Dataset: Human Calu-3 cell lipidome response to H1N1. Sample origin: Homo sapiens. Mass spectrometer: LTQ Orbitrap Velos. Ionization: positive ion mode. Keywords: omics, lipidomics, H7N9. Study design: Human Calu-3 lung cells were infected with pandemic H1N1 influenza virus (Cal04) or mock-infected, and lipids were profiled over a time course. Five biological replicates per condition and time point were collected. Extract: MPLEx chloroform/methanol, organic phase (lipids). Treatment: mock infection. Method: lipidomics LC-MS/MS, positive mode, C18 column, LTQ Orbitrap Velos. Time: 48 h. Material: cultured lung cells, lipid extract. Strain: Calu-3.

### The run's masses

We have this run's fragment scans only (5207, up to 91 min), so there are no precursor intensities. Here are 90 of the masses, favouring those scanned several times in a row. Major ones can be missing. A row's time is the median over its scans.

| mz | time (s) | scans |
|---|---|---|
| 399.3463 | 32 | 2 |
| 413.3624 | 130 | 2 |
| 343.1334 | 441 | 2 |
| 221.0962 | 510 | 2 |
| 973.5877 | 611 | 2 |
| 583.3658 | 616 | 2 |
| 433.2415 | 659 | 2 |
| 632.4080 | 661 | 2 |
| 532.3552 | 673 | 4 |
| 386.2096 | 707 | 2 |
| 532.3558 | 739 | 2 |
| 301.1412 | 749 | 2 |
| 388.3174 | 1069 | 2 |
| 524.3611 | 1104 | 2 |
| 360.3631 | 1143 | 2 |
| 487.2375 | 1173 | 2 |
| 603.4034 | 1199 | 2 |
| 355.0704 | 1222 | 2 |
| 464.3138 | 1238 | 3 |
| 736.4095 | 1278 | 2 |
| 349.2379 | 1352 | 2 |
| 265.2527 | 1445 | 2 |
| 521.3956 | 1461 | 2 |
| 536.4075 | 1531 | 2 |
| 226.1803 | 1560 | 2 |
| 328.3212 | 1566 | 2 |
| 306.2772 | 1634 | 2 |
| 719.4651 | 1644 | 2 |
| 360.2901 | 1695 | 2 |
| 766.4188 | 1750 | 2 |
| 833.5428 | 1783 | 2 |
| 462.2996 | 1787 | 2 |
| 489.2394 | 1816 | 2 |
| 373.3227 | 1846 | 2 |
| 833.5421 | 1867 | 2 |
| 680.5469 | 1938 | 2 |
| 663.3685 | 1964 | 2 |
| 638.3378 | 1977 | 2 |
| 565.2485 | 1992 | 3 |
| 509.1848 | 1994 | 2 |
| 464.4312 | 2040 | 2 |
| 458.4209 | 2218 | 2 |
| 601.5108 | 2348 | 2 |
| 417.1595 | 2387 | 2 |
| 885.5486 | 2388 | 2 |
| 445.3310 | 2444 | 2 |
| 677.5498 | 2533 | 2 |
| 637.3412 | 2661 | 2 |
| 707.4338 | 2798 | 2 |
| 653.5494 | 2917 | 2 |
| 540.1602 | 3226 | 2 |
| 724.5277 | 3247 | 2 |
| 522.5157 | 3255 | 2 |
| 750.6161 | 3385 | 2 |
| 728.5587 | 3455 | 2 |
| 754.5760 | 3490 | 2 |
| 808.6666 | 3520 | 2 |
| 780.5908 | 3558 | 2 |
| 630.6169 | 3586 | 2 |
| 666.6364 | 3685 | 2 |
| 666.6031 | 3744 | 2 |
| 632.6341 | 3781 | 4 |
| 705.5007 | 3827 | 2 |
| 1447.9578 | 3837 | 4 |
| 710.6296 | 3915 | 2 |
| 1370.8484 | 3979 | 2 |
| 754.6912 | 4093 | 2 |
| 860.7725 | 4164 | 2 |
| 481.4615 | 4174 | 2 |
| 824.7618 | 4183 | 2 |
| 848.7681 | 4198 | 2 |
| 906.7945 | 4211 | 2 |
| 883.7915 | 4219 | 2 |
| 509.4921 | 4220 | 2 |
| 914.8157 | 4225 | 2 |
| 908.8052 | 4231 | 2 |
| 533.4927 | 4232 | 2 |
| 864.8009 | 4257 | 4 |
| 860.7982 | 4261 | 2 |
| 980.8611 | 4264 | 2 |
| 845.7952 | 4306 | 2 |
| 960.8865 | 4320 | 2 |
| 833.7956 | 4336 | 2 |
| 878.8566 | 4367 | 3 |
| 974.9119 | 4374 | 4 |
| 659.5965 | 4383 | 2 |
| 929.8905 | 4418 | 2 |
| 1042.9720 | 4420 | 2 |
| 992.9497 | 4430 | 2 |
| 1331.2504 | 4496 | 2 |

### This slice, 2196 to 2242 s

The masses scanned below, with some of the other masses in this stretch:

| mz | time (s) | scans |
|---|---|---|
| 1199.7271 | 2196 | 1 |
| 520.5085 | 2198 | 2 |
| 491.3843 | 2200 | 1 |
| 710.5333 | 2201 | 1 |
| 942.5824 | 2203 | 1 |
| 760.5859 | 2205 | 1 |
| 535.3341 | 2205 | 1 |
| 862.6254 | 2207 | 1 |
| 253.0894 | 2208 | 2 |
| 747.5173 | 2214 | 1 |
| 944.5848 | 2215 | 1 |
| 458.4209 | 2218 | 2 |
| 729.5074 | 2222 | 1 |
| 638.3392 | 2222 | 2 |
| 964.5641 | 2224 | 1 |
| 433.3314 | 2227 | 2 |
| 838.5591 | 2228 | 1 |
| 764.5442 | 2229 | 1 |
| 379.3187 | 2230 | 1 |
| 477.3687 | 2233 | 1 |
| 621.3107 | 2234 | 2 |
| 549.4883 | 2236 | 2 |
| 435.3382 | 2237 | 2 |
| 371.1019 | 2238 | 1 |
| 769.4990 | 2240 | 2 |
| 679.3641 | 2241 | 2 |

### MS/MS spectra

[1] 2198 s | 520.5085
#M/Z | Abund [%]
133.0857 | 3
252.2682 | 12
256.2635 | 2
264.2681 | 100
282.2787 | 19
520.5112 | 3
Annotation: Lipid: Cer 18:1;O2/16:0 (C34H67NO3, [M+H-H2O]+).
Annotated peaks: 252.2682: C17H34N+; 264.2681: C18H34N+; 282.2787: C18H36NO+; 520.5112: precursor

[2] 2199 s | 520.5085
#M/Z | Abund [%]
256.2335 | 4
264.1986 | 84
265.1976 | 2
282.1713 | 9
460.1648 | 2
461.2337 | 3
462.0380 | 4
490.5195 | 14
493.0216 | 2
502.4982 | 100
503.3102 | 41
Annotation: Tentative composition C34H66NO2+. Much of the strong signal is not assigned to this ion.

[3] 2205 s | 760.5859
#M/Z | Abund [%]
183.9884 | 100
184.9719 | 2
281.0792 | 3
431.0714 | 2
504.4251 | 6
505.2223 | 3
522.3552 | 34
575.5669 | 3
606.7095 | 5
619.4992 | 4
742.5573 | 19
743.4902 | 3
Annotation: Tentative composition C42H83NO8P+. A better scan would help confirm this.

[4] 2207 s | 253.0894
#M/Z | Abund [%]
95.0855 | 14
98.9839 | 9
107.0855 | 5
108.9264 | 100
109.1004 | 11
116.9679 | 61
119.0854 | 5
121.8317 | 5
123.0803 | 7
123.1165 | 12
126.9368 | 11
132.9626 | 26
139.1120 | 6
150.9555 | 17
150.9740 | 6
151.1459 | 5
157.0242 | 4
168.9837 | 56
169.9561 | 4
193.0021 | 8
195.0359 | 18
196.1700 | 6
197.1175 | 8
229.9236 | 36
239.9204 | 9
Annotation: Small ions: 139.1120 C9H15O+, 123.1165 C9H15+, 123.0803 C8H11O+, 109.1004 C8H13+, 95.0855 C7H11+.

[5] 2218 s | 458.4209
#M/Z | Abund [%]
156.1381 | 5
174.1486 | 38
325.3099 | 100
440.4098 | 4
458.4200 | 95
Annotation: Ion C27H56NO4+, likely [M+H]+ of C27H55NO4; structure open. Estimated probability 0.94. Likely class: Fatty Acyls.
Possible structures for C27H55NO4 [M+H]+ (probability): 10% CCCCCCCCCCCCCCCCCC(=O)OC(C)CN(CC(C)O)CC(C)O (in silico); 90% other
Annotated peaks: 156.1381: C9H18NO+; 174.1486: C9H20NO2+; 325.3099: C21H41O2+ (C6H15NO2 lost); 440.4098: C27H54NO3+ (H2O lost); 458.4200: precursor

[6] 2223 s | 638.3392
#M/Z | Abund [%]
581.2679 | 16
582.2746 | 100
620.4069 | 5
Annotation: Losses from the precursor: C4H8 to 582.2746. Candidate ion formulas, none certain: C30H56NO9S2+, score 0.31.

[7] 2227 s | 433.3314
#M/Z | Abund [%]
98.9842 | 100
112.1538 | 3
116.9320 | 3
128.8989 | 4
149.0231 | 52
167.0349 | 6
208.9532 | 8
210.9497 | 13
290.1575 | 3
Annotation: Tentative composition C27H45O4+. Much of the strong signal is not assigned to this ion.

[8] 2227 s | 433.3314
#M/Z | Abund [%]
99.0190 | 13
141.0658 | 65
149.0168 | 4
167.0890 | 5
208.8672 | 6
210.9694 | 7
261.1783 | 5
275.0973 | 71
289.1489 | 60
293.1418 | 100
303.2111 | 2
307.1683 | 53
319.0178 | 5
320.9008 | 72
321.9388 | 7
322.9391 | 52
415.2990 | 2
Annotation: Tentative composition C27H45O4+. A better scan would help confirm this. Much of the strong signal is not assigned to this ion.

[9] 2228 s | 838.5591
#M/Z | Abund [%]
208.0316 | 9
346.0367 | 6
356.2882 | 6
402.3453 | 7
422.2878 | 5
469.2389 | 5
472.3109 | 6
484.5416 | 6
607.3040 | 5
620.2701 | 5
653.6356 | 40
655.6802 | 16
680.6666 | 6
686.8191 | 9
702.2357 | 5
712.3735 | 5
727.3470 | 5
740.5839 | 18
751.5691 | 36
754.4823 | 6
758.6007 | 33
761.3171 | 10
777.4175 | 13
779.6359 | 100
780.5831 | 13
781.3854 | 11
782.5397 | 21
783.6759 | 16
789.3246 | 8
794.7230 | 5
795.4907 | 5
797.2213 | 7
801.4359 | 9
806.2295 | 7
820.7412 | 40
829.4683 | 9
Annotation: Tentative composition C46H81NO10P+. A better scan would help confirm this. Much of the strong signal is not assigned to this ion.

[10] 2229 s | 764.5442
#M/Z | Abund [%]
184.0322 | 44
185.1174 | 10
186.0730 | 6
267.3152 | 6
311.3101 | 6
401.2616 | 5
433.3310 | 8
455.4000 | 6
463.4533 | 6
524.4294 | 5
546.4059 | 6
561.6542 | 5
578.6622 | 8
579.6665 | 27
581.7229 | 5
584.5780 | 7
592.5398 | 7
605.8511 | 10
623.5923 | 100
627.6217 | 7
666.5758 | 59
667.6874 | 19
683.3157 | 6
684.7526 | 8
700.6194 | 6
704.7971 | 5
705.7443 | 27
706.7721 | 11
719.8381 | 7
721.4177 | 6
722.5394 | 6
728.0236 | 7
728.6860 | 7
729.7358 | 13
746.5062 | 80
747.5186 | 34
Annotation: Tentative composition C40H79NO10P+. A better scan would help confirm this.

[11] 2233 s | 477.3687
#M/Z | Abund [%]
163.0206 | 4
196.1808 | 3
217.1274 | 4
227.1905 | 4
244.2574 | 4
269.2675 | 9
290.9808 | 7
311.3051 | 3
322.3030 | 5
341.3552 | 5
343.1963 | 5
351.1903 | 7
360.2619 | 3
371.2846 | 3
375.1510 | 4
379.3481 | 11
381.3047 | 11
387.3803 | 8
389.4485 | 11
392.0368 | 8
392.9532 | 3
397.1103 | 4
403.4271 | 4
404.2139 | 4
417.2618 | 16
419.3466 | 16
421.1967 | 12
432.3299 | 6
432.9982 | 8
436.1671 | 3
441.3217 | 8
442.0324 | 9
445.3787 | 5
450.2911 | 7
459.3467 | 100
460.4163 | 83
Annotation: Tentative composition C28H49N2O4+. A better scan would help confirm this.

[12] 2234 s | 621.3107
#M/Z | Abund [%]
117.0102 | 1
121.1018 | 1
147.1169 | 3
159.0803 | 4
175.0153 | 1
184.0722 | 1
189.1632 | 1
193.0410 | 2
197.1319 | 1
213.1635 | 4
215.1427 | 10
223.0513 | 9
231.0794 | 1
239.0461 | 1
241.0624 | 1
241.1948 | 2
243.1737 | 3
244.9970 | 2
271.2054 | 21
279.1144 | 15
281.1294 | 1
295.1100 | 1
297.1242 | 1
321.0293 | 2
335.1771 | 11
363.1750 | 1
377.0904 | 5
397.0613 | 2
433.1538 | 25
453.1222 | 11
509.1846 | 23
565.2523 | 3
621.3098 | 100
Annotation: Ion C33H51O7P2+, likely [M+H]+ of C33H50O7P2; structure open. Estimated probability 0.96. Likely class: Benzene and substituted derivatives.
Annotated peaks: 121.1018: C9H13+; 147.1169: C11H15+; 159.0803: C11H11O+; 189.1632: C14H21+; 213.1635: C16H21+; 215.1427: C15H19O+; 223.0513: C11H12O3P+; 231.0794: C17H11O+; 241.0624: C11H14O4P+; 241.1948: C18H25+; 243.1737: C17H23O+; 244.9970: C5H11O7P2+; 271.2054: C19H27O+; 279.1144: C15H20O3P+; 295.1100: C15H20O4P+; 297.1242: C15H22O4P+; 321.0293: C11H15O7P2+; 335.1771: C19H28O3P+; 377.0904: C15H23O7P2+; 397.0613: C17H19O7P2+; 433.1538: C19H31O7P2+ (C14H20 lost); 453.1222: C21H27O7P2+ (C12H24 lost); 509.1846: C25H35O7P2+ (C8H16 lost); 621.3098: precursor

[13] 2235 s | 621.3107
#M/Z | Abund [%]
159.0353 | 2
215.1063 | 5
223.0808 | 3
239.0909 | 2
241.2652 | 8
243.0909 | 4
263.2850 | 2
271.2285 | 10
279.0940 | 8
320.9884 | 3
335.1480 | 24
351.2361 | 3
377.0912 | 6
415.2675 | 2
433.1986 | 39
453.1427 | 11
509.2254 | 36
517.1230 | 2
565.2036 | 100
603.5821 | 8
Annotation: Composition C33H51O7P2+; not identified further. A better scan would help confirm this.

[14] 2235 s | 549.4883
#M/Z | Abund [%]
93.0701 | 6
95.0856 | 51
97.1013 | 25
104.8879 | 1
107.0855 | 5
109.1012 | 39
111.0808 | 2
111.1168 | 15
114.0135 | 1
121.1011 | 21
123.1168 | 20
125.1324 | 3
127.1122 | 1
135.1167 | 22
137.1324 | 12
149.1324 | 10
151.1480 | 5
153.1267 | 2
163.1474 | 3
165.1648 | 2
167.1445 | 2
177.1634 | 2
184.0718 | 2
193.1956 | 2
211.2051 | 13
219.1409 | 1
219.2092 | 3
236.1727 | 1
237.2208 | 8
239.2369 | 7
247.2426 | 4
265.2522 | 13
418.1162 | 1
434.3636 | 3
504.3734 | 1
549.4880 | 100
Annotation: Ion C35H65O4+, likely [M+H-H2O]+ of C35H66O5; structure open. Estimated probability 0.91.
Annotated peaks: 93.0701: C7H9+; 95.0856: C7H11+; 97.1013: C7H13+; 107.0855: C8H11+; 109.1012: C8H13+; 111.1168: C8H15+; 121.1011: C9H13+; 123.1168: C9H15+; 125.1324: C9H17+; 135.1167: C10H15+; 137.1324: C10H17+; 149.1324: C11H17+; 151.1480: C11H19+; 153.1267: C10H17O+; 163.1474: C12H19+; 177.1634: C13H21+; 211.2051: C14H27O+; 237.2208: C16H29O+; 239.2369: C16H31O+; 247.2426: C18H31+; 265.2522: C18H33O+; 549.4880: precursor

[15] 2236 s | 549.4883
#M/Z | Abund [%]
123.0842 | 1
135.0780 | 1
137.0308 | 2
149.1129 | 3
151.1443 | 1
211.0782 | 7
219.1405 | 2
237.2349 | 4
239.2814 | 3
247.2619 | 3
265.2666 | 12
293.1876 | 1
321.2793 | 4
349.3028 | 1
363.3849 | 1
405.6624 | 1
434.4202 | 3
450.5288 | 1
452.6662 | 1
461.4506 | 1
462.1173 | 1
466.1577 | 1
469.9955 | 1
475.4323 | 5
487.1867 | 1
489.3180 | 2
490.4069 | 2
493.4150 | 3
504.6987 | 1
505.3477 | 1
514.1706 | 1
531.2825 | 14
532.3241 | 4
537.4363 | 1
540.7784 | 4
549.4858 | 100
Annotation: Composition C35H65O4+; not identified further. A better scan would help confirm this.

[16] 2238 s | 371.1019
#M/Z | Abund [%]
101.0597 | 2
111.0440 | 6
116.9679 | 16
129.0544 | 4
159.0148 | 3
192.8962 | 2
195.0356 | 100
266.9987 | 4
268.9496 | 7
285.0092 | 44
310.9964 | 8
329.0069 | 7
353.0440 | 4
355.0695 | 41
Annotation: Reads as siloxane background ion. Estimated probability 0.95.

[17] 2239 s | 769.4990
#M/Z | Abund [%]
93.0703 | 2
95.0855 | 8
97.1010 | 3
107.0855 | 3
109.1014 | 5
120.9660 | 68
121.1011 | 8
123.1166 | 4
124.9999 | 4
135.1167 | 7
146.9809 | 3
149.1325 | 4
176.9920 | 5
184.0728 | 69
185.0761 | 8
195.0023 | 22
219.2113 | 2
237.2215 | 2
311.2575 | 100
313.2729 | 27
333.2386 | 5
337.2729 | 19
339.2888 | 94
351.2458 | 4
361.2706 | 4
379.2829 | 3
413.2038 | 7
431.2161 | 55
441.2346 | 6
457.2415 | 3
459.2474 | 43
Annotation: Small ions: 135.1167 C10H15+, 121.1011 C9H13+, 109.1014 C8H13+, 95.0855 C7H11+.

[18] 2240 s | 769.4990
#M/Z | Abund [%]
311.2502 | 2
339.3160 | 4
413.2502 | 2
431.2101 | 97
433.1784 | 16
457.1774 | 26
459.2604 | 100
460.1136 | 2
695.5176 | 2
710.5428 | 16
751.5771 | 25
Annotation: Tentative composition C40H75NaO10P+. Another ion of the same compound would help confirm this. Much of the strong signal is not assigned to this ion.

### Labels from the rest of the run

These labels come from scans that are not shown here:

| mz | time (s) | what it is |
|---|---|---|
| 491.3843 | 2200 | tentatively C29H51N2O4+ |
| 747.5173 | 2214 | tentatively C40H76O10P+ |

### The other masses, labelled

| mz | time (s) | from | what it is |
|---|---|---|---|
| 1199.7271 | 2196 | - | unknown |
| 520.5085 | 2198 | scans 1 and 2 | Cer 18:1;O2/16:0, C34H67NO3 [M+H-H2O]+ |
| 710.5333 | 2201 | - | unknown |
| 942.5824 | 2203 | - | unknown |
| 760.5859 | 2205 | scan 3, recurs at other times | tentatively C42H83NO8P+ (perhaps background, or a peak's tail) |
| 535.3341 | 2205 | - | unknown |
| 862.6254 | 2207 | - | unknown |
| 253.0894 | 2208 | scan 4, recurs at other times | unknown (perhaps background, or a peak's tail) |
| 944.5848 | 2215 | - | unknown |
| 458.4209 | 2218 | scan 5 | probably C27H55NO4 [M+H]+ |
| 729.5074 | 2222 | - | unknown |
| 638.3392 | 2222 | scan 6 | unknown |
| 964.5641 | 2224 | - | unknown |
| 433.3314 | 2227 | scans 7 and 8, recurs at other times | tentatively C27H45O4+ (the spectrum may be mixed) (perhaps background, or a peak's tail) |
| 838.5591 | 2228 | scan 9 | tentatively C46H81NO10P+ (the spectrum may be mixed) |
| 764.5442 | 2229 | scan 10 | tentatively C40H79NO10P+ |
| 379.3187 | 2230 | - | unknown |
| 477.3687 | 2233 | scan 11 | tentatively C28H49N2O4+ |
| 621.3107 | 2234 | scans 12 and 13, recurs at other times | probably C33H50O7P2 [M+H]+ (perhaps background, or a peak's tail) |
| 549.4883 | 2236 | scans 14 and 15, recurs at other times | probably C35H66O5 [M+H-H2O]+ (perhaps background, or a peak's tail) |
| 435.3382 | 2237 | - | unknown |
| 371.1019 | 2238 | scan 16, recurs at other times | probably a siloxane background ion (perhaps background, or a peak's tail) |
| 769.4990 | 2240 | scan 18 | tentatively C40H75NaO10P+ (the spectrum may be mixed) |
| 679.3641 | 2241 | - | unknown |